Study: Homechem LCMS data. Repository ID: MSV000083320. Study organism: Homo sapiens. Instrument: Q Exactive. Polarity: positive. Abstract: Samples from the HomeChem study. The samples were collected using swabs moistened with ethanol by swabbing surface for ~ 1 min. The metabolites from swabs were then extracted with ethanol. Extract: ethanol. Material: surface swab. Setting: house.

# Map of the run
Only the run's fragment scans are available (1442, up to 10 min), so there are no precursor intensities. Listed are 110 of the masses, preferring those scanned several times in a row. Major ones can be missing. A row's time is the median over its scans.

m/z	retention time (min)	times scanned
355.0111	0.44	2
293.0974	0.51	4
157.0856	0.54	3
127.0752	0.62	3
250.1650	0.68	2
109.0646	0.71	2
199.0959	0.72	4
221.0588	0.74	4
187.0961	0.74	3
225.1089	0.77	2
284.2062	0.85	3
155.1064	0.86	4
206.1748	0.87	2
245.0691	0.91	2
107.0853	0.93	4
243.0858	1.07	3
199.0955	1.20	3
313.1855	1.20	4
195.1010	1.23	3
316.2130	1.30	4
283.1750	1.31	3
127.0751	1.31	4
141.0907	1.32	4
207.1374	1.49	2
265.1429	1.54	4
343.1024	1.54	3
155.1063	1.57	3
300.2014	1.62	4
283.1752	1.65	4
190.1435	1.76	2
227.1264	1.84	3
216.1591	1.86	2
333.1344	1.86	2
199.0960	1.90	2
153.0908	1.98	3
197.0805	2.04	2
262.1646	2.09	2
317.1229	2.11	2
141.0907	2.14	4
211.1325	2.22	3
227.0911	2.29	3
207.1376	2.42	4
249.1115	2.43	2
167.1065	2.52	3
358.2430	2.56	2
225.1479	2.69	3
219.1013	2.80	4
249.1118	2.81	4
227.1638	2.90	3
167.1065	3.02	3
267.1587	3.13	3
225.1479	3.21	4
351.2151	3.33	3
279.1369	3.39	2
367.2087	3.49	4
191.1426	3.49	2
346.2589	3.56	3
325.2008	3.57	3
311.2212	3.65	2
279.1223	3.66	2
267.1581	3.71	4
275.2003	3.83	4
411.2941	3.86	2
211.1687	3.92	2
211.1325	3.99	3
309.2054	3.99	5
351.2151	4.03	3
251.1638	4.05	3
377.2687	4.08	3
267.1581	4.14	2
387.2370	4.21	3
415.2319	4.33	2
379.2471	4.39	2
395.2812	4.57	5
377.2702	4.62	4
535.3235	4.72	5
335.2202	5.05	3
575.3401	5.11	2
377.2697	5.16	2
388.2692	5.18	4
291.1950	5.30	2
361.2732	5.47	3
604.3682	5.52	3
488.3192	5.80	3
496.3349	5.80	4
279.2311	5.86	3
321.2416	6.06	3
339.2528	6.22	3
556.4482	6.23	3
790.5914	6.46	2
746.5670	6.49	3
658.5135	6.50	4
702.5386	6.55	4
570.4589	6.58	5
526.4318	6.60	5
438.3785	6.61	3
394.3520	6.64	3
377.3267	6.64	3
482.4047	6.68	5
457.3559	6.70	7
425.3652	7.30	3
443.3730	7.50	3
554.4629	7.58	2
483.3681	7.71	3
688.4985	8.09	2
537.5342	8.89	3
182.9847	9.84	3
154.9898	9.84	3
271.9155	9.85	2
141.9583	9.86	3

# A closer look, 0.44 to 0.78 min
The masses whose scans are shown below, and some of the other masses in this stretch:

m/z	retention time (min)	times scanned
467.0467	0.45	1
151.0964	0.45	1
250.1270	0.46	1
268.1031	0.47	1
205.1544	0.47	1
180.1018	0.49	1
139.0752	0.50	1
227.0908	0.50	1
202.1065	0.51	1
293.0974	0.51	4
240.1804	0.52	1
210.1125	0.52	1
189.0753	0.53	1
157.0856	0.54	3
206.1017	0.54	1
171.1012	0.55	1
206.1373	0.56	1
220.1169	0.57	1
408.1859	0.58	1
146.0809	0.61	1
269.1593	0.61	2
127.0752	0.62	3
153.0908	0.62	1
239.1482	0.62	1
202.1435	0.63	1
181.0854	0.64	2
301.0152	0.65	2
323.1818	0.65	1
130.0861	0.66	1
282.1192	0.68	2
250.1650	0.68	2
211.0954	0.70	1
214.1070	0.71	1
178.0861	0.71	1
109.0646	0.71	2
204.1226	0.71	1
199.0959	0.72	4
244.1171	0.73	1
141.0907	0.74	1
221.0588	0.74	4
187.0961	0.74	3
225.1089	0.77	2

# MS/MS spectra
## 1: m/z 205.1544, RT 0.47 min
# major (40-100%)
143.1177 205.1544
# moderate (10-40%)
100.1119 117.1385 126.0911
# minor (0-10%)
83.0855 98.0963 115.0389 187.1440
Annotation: Ion formula C9H21N2O3+; adduct and structure open. (p = 1.00). Likely class: Carboxylic acids and derivatives.
Annotated peaks: 83.0855 C6H11+; 98.0963 C6H12N+; 100.1119 C6H14N+; 117.1385 C6H17N2+ (loss of C3H4O3); 126.0911 C7H12NO+; 143.1177 C7H15N2O+ (loss of C2H6O2); 205.1544 precursor

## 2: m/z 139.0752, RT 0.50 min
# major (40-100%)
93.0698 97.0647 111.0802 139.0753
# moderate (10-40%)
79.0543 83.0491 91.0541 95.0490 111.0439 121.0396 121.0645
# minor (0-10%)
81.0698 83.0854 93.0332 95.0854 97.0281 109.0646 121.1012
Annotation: Ion formula C8H11O2+; adduct and structure open. (p = 1.00).
Annotated peaks: 79.0543 C6H7+ (loss of C2H4O2); 81.0698 C6H9+ (loss of C2H2O2); 83.0491 C5H7O+ (loss of C3H4O); 83.0854 C6H11+ (loss of C2O2); 91.0541 C7H7+ (loss of CH4O2); 93.0698 C7H9+ (loss of CH2O2); 95.0490 C6H7O+ (loss of C2H4O); 95.0854 C7H11+ (loss of CO2); 97.0281 C5H5O2+ (loss of C3H6); 97.0647 C6H9O+ (loss of C2H2O); 109.0646 C7H9O+ (loss of CH2O); 111.0439 C6H7O2+ (loss of C2H4); 111.0802 C7H11O+ (loss of CO); 121.0645 C8H9O+ (loss of H2O); 139.0753 precursor

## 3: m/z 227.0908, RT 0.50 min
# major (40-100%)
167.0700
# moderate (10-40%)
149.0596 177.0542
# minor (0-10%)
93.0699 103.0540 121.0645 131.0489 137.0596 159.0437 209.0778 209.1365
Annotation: C11H15O5+; most likely C11H14O5 as [M+H]+. No structure assigned. (p = 0.97).
Annotated peaks: 121.0645 C8H9O+; 131.0489 C9H7O+; 137.0596 C8H9O2+ (loss of C3H6O3); 149.0596 C9H9O2+ (loss of C2H6O3); 159.0437 C10H7O2+; 167.0700 C9H11O3+ (loss of C2H4O2); 177.0542 C10H9O3+

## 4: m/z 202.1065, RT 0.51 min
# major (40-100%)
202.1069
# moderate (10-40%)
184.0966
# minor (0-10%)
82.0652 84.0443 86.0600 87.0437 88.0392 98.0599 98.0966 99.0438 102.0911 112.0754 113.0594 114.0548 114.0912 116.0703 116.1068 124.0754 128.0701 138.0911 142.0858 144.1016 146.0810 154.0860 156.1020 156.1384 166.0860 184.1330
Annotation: Ion formula C9H16NO4+; adduct and structure open. (p = 0.92).
Annotated peaks: 82.0652 C5H8N+; 84.0443 C4H6NO+; 86.0600 C4H8NO+; 87.0437 C4H7O2+; 88.0392 C3H6NO2+; 98.0599 C5H8NO+; 98.0966 C6H12N+; 99.0438 C5H7O2+; 102.0911 C5H12NO+; 112.0754 C6H10NO+ (loss of C3H6O3); 113.0594 C6H9O2+ (loss of C3H7NO2); 114.0548 C5H8NO2+ (loss of C4H8O2); 114.0912 C6H12NO+ (loss of C3H4O3); 116.0703 C5H10NO2+ (loss of C4H6O2); 116.1068 C6H14NO+ (loss of C3H2O3); 124.0754 C7H10NO+ (loss of C2H6O3); 128.0701 C6H10NO2+ (loss of C3H6O2); 138.0911 C8H12NO+ (loss of CH2O2 + H2O); 142.0858 C7H12NO2+ (loss of C2H4O2); 144.1016 C7H14NO2+ (loss of C2H2O2); 146.0810 C6H12NO3+ (loss of C3H4O); 154.0860 C8H12NO2+ (loss of CH4O2); 156.1020 C8H14NO2+ (loss of CH2O2); 166.0860 C9H12NO2+ (loss of 2 H2O); 184.0966 C9H14NO3+ (loss of H2O); 202.1069 precursor

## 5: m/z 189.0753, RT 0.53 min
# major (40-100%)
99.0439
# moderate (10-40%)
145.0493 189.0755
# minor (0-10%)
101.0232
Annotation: Tentative composition C8H13O5+. (p = 0.76).
Annotated peaks: 99.0439 C5H7O2+ (loss of C3H6O3); 101.0232 C4H5O3+ (loss of C4H8O2); 145.0493 C6H9O4+ (loss of C2H4O); 189.0755 precursor

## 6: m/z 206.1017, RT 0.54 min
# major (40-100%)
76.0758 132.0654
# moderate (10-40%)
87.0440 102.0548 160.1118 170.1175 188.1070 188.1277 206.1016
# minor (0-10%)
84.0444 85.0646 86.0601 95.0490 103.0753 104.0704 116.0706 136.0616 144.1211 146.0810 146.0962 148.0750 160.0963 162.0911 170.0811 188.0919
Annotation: Tentative composition C8H16NO5+. (p = 0.51).
Annotated peaks: 76.0758 C3H10NO+; 85.0646 C5H9O+; 87.0440 C4H7O2+; 95.0490 C6H7O+; 102.0548 C4H8NO2+; 103.0753 C5H11O2+; 104.0704 C4H10NO2+; 116.0706 C5H10NO2+ (loss of C3H6O3); 132.0654 C5H10NO3+ (loss of C3H6O2); 146.0810 C6H12NO3+ (loss of C2H4O2); 160.0963 C7H14NO3+ (loss of CH2O2); 206.1016 precursor

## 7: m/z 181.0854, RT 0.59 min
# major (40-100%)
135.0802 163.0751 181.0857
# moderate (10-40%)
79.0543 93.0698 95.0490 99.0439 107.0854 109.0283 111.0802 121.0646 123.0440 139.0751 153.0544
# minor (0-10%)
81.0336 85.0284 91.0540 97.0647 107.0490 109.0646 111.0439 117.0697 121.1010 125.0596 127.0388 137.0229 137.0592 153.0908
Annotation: Level 3: related to the [M+H-H2O]+ ion of 3,4-dihydroxyphenylglycol, OCC(O)c1ccc(O)c(O)c1, with +C2H4 (+28.0313 Da). That gives C10H13O3+. The formula is firmer than the structure.
Annotated peaks: 79.0543 C6H7+; 93.0698 C7H9+ (loss of C3H4O3); 95.0490 C6H7O+ (loss of C4H6O2); 97.0647 C6H9O+ (loss of C4H4O2); 107.0490 C7H7O+ (loss of C3H6O2); 107.0854 C8H11+ (loss of C2H2O3); 109.0283 C6H5O2+ (loss of C4H8O); 111.0439 C6H7O2+ (loss of C4H6O); 111.0802 C7H11O+ (loss of C3H2O2); 121.0646 C8H9O+ (loss of C2H4O2); 123.0440 C7H7O2+ (loss of C3H6O); 125.0596 C7H9O2+ (loss of C3H4O); 135.0802 C9H11O+ (loss of CH2O2); 137.0592 C8H9O2+ (loss of C2H4O); 139.0751 C8H11O2+ (loss of C2H2O); 153.0544 C8H9O3+ (loss of C2H4); 153.0908 C9H13O2+ (loss of CO); 163.0751 C10H11O2+ (loss of H2O); 181.0857 precursor

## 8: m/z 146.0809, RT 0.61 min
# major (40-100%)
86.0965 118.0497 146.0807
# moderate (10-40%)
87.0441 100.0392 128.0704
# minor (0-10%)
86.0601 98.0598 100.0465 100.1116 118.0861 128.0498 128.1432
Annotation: C6H12NO3+; most likely C6H11NO3 as [M+H]+. No structure assigned. (p = 0.99). Likely class: Carboxylic acids and derivatives.
Annotated peaks: 87.0441 C4H7O2+ (loss of C2H5NO); 98.0598 C5H8NO+ (loss of CH4O2); 100.0392 C4H6NO2+ (loss of C2H6O); 118.0497 C4H8NO3+ (loss of C2H4); 118.0861 C5H12NO2+ (loss of CO); 128.0704 C6H10NO2+ (loss of H2O); 146.0807 precursor

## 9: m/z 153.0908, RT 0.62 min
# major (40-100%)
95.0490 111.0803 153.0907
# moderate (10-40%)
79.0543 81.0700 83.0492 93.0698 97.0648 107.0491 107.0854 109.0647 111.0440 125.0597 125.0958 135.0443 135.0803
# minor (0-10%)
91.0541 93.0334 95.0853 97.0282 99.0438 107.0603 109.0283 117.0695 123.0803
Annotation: Ion formula C9H13O2+; adduct and structure open. (p = 1.00).
Annotated peaks: 79.0543 C6H7+ (loss of C3H6O2); 81.0700 C6H9+ (loss of C3H4O2); 83.0492 C5H7O+ (loss of C4H6O); 91.0541 C7H7+ (loss of C2H6O2); 93.0334 C6H5O+ (loss of C3H8O); 93.0698 C7H9+ (loss of C2H4O2); 95.0490 C6H7O+ (loss of C3H6O); 95.0853 C7H11+ (loss of C2H2O2); 97.0282 C5H5O2+ (loss of C4H8); 97.0648 C6H9O+ (loss of C3H4O); 99.0438 C5H7O2+ (loss of C4H6); 107.0491 C7H7O+ (loss of C2H6O); 107.0854 C8H11+ (loss of CH2O2); 109.0647 C7H9O+ (loss of C2H4O); 111.0440 C6H7O2+ (loss of C3H6); 111.0803 C7H11O+ (loss of C2H2O); 117.0695 C9H9+ (loss of 2 H2O); 123.0803 C8H11O+ (loss of CH2O); 125.0597 C7H9O2+ (loss of C2H4); 135.0803 C9H11O+ (loss of H2O); 153.0907 precursor

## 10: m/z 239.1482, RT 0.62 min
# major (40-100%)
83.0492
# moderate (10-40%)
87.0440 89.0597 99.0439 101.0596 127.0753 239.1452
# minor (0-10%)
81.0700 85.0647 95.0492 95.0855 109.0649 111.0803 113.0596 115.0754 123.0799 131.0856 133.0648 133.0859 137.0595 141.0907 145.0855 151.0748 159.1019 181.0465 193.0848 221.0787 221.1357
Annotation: C10H23O6+; most likely C10H22O6 as [M+H]+. No structure assigned. (p = 0.98).
Annotated peaks: 81.0700 C6H9+; 83.0492 C5H7O+; 85.0647 C5H9O+; 87.0440 C4H7O2+; 89.0597 C4H9O2+; 95.0492 C6H7O+; 99.0439 C5H7O2+; 101.0596 C5H9O2+; 109.0649 C7H9O+; 113.0596 C6H9O2+; 115.0754 C6H11O2+; 127.0753 C7H11O2+; 137.0595 C8H9O2+; 141.0907 C8H13O2+; 145.0855 C7H13O3+; 159.1019 C8H15O3+

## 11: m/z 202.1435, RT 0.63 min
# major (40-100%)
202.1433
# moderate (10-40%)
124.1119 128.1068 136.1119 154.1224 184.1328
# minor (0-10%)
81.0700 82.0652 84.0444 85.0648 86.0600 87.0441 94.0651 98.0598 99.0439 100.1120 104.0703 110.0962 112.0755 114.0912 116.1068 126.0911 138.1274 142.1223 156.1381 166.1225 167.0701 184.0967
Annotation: Ion formula C10H20NO3+; adduct and structure open. (p = 0.98).
Annotated peaks: 81.0700 C6H9+; 82.0652 C5H8N+; 84.0444 C4H6NO+; 85.0648 C5H9O+; 86.0600 C4H8NO+; 87.0441 C4H7O2+; 94.0651 C6H8N+; 98.0598 C5H8NO+; 99.0439 C5H7O2+; 100.1120 C6H14N+; 104.0703 C4H10NO2+ (loss of C6H10O); 110.0962 C7H12N+ (loss of C3H8O3); 112.0755 C6H10NO+ (loss of C4H10O2); 114.0912 C6H12NO+ (loss of C4H8O2); 116.1068 C6H14NO+ (loss of C4H6O2); 124.1119 C8H14N+ (loss of C2H6O3); 126.0911 C7H12NO+ (loss of C3H8O2); 128.1068 C7H14NO+ (loss of C3H6O2); 136.1119 C9H14N+; 138.1274 C9H16N+ (loss of CH2O2 + H2O); 142.1223 C8H16NO+ (loss of C2H4O2); 154.1224 C9H16NO+ (loss of CH4O2); 156.1381 C9H18NO+ (loss of CH2O2); 166.1225 C10H16NO+ (loss of 2 H2O); 184.1328 C10H18NO2+ (loss of H2O); 202.1433 precursor

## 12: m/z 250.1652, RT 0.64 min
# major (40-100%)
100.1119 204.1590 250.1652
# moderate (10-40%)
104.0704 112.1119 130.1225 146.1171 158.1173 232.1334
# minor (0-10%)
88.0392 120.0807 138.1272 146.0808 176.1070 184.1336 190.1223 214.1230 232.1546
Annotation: C11H24NO5+; most likely C11H23NO5 as [M+H]+. No structure assigned. (p = 0.99). Likely class: Carboxylic acids and derivatives.
Annotated peaks: 88.0392 C3H6NO2+; 100.1119 C6H14N+; 104.0704 C4H10NO2+; 112.1119 C7H14N+; 120.0807 C8H10N+; 130.1225 C7H16NO+; 146.0808 C6H12NO3+; 146.1171 C7H16NO2+; 158.1173 C8H16NO2+ (loss of C3H8O3); 184.1336 C10H18NO2+; 204.1590 C10H22NO3+ (loss of CH2O2); 232.1546 C11H22NO4+ (loss of H2O); 250.1652 precursor
Ranked candidates for C11H23NO5 [M+H]+: 0.09 CCCCCC(NCC(O)C(O)CO)C(=O)O (in silico); 0.03 CCCCCC(NC(CO)(CO)CO)C(=O)O (in silico); 0.88 none of these

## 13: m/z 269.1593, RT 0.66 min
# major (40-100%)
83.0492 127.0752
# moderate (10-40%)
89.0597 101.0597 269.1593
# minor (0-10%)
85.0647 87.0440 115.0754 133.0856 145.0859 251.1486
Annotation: C11H25O7+; most likely C11H24O7 as [M+H]+. No structure assigned. (p = 1.00). Likely class: Organooxygen compounds.
Annotated peaks: 83.0492 C5H7O+; 87.0440 C4H7O2+; 89.0597 C4H9O2+; 101.0597 C5H9O2+; 115.0754 C6H11O2+; 127.0752 C7H11O2+; 133.0856 C6H13O3+; 145.0859 C7H13O3+; 251.1486 C11H23O6+ (loss of H2O); 269.1593 precursor
Ranked candidates for C11H24O7 [M+H]+: 0.14 OCCOCCOCCOCC(CO)(CO)CO; 0.03 OCCOCC(CO)(COCCO)COCCO; 0.03 OCCOCCC(O)C(O)(CO)CCOCCO; 0.80 none of these

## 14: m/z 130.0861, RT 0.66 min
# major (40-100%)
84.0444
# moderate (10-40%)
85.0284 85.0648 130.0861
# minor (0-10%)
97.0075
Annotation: Ion formula C6H12NO2+; adduct and structure open. (p = 1.00).
Annotated peaks: 84.0444 C4H6NO+ (loss of C2H6O); 85.0284 C4H5O2+ (loss of C2H7N); 85.0648 C5H9O+ (loss of CH3NO); 130.0861 precursor

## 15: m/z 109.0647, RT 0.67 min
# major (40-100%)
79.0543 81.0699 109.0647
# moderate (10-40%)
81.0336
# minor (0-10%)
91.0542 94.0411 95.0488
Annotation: Ion formula C7H9O+; adduct and structure open. (p = 1.00).
Annotated peaks: 79.0543 C6H7+ (loss of CH2O); 81.0336 C5H5O+ (loss of C2H4); 81.0699 C6H9+ (loss of CO); 91.0542 C7H7+ (loss of H2O); 109.0647 precursor

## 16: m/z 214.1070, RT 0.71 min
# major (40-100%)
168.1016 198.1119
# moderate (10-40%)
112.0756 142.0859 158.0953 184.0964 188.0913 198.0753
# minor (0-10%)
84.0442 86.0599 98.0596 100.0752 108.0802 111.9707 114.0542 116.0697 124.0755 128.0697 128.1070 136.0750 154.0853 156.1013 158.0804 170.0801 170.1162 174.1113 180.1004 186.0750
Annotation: C10H16NO4+; most likely C10H15NO4 as [M+H]+. No structure assigned. (p = 0.85).
Annotated peaks: 84.0442 C4H6NO+; 86.0599 C4H8NO+; 98.0596 C5H8NO+; 108.0802 C7H10N+; 112.0756 C6H10NO+; 114.0542 C5H8NO2+; 116.0697 C5H10NO2+ (loss of C5H6O2); 128.0697 C6H10NO2+ (loss of C4H6O2); 128.1070 C7H14NO+ (loss of C3H2O3); 136.0750 C8H10NO+ (loss of C2H6O3); 142.0859 C7H12NO2+ (loss of C3H4O2); 154.0853 C8H12NO2+ (loss of C2H4O2); 156.1013 C8H14NO2+ (loss of C2H2O2); 158.0804 C7H12NO3+ (loss of C3H4O); 168.1016 C9H14NO2+ (loss of CH2O2); 170.0801 C8H12NO3+ (loss of C2H4O); 170.1162 C9H16NO2+ (loss of CO2); 184.0964 C9H14NO3+ (loss of CH2O); 186.0750 C8H12NO4+ (loss of C2H4); 188.0913 C8H14NO4+ (loss of C2H2); 198.0753 C9H12NO4+ (loss of CH4)
Ranked candidates for C10H15NO4 [M+H]+: 0.46 kainic acid, C=C(C)C1CNC(C(=O)O)C1CC(=O)O; 0.04 CC1(C)OC(=O)CC2C(C(=O)O)NCC21; 0.50 none of these

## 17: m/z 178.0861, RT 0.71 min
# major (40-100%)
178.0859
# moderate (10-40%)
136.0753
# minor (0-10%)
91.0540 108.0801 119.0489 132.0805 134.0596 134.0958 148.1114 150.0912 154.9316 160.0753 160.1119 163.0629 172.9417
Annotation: C10H12NO2+; most likely C10H11NO2 as [M+H]+. No structure assigned. (p = 0.90).
Annotated peaks: 91.0540 C7H7+ (loss of C3H5NO2); 108.0801 C7H10N+ (loss of C3H2O2); 119.0489 C8H7O+ (loss of C2H5NO); 132.0805 C9H10N+ (loss of CH2O2); 134.0596 C8H8NO+ (loss of C2H4O); 134.0958 C9H12N+ (loss of CO2); 136.0753 C8H10NO+ (loss of C2H2O); 150.0912 C9H12NO+ (loss of CO); 160.0753 C10H10NO+ (loss of H2O); 163.0629 C9H9NO2+•; 178.0859 precursor
Ranked candidates for C10H11NO2 [M+H]+: 0.14 5-Hydroxytryptophol, OCCc1c[nH]c2ccc(O)cc12; 0.86 none of these

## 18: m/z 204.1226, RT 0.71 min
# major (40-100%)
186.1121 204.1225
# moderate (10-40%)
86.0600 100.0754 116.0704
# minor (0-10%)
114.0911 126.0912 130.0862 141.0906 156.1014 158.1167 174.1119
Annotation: Ion formula C9H18NO4+; adduct and structure open. (p = 0.99).
Annotated peaks: 86.0600 C4H8NO+; 100.0754 C5H10NO+; 114.0911 C6H12NO+ (loss of C3H6O3); 116.0704 C5H10NO2+ (loss of C4H8O2); 126.0912 C7H12NO+ (loss of C2H6O3); 130.0862 C6H12NO2+ (loss of C3H6O2); 141.0906 C8H13O2+ (loss of CH5NO2); 156.1014 C8H14NO2+ (loss of CH4O2); 186.1121 C9H16NO3+ (loss of H2O); 204.1225 precursor

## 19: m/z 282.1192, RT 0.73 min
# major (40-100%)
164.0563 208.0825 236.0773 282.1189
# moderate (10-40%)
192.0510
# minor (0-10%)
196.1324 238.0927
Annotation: C11H16N5O4+; most likely C11H15N5O4 as [M+H]+. No structure assigned. (p = 0.95). Likely class: Imidazopyrimidines.
Annotated peaks: 164.0563 C6H6N5O+; 192.0510 C7H6N5O2+ (loss of C4H10O2); 208.0825 C8H10N5O2+ (loss of C3H6O2); 236.0773 C9H10N5O3+ (loss of C2H6O); 282.1189 precursor

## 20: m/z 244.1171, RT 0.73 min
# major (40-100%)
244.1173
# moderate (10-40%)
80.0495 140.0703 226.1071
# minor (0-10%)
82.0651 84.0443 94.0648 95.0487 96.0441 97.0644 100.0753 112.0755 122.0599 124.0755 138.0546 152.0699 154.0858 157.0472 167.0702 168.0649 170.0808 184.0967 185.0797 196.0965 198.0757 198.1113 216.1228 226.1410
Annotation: Ion formula C11H18NO5+; adduct and structure open. (p = 0.98).
Annotated peaks: 80.0495 C5H6N+; 82.0651 C5H8N+; 84.0443 C4H6NO+; 94.0648 C6H8N+; 95.0487 C6H7O+; 96.0441 C5H6NO+; 97.0644 C6H9O+; 100.0753 C5H10NO+; 112.0755 C6H10NO+; 122.0599 C7H8NO+; 124.0755 C7H10NO+; 138.0546 C7H8NO2+; 140.0703 C7H10NO2+; 152.0699 C8H10NO2+ (loss of C3H8O3); 154.0858 C8H12NO2+ (loss of C3H6O3); 167.0702 C9H11O3+ (loss of C2H7NO2); 168.0649 C8H10NO3+ (loss of C3H8O2); 170.0808 C8H12NO3+ (loss of C3H6O2); 184.0967 C9H14NO3+ (loss of C2H4O2); 185.0797 C9H13O4+ (loss of C2H5NO); 196.0965 C10H14NO3+ (loss of CH4O2); 198.0757 C9H12NO4+ (loss of C2H6O); 198.1113 C10H16NO3+ (loss of CH2O2); 216.1228 C10H18NO4+ (loss of CO); 226.1071 C11H16NO4+ (loss of H2O); 244.1173 precursor

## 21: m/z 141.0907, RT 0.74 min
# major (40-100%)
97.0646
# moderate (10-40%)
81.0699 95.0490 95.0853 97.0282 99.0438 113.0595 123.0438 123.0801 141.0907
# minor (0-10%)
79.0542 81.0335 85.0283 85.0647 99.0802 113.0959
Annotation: Ion formula C8H13O2+; adduct and structure open. (p = 1.00).
Annotated peaks: 79.0542 C6H7+ (loss of C2H6O2); 81.0699 C6H9+ (loss of C2H4O2); 85.0283 C4H5O2+ (loss of C4H8); 95.0490 C6H7O+ (loss of C2H6O); 95.0853 C7H11+ (loss of CH2O2); 97.0282 C5H5O2+ (loss of C3H8); 97.0646 C6H9O+ (loss of C2H4O); 99.0438 C5H7O2+ (loss of C3H6); 99.0802 C6H11O+ (loss of C2H2O); 113.0595 C6H9O2+ (loss of C2H4); 113.0959 C7H13O+ (loss of CO); 123.0801 C8H11O+ (loss of H2O); 141.0907 precursor

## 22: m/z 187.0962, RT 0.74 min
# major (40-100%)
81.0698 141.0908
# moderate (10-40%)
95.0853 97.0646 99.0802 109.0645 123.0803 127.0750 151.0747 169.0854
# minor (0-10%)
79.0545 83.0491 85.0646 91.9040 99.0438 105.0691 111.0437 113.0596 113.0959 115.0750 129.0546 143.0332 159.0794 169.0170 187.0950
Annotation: Ion formula C9H15O4+; adduct and structure open. Possibly formed in the source. (p = 1.00).
Annotated peaks: 79.0545 C6H7+; 81.0698 C6H9+; 83.0491 C5H7O+; 85.0646 C5H9O+; 95.0853 C7H11+ (loss of C2H4O4); 97.0646 C6H9O+ (loss of C3H6O3); 99.0438 C5H7O2+ (loss of C4H8O2); 99.0802 C6H11O+ (loss of C3H4O3); 109.0645 C7H9O+ (loss of C2H6O3); 111.0437 C6H7O2+ (loss of C3H8O2); 113.0959 C7H13O+ (loss of C2H2O3); 123.0803 C8H11O+ (loss of CH2O2 + H2O); 127.0750 C7H11O2+ (loss of C2H4O2); 129.0546 C6H9O3+ (loss of C3H6O); 141.0908 C8H13O2+ (loss of CH2O2); 151.0747 C9H11O2+ (loss of 2 H2O); 169.0854 C9H13O3+ (loss of H2O); 187.0950 precursor

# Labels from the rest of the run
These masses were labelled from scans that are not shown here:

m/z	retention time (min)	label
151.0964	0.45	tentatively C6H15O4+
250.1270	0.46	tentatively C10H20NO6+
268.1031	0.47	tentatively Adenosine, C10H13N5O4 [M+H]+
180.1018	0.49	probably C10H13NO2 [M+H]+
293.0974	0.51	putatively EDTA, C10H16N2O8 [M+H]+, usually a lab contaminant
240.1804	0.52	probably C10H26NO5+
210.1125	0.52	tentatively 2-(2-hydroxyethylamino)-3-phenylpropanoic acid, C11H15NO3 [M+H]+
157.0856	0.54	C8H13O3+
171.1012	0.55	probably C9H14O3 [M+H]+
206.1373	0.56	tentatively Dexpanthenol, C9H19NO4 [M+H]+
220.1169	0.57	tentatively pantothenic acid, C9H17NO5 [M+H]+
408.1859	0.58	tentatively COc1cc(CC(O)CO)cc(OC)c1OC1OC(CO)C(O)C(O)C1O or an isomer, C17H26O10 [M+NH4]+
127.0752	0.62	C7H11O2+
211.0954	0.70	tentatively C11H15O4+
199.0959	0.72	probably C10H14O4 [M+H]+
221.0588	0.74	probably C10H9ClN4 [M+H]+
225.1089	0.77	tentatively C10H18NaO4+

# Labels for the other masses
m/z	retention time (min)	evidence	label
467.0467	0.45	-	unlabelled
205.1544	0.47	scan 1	C9H21N2O3+
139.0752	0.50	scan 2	C8H11O2+
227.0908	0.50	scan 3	probably C11H14O5 [M+H]+
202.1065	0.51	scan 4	C9H16NO4+
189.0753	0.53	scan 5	tentatively C8H13O5+
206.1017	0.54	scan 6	tentatively C8H16NO5+
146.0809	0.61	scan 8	probably C6H11NO3 [M+H]+
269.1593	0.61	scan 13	probably C11H24O7 [M+H]+
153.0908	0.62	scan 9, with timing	probably [M+H-H2O]+ of the molecule that gives 171.1012 (C9H14O3)
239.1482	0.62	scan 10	probably C10H22O6 [M+H]+
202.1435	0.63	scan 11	C10H20NO3+
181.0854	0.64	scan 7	C10H13O3+
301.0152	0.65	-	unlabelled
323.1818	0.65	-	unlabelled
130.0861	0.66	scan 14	C6H12NO2+
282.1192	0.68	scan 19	probably C11H15N5O4 [M+H]+
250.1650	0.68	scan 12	probably C11H23NO5 [M+H]+
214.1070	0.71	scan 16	probably C10H15NO4 [M+H]+
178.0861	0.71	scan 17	probably C10H11NO2 [M+H]+
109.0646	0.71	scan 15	C7H9O+
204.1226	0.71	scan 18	C9H18NO4+
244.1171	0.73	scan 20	C11H18NO5+
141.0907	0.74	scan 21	C8H13O2+
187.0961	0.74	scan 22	C9H15O4+

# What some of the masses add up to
- At 0.55 min, 2 masses probably come from one molecule, C9H14O3: 171.1012 [M+H]+ and 153.0908 [M+H-H2O]+.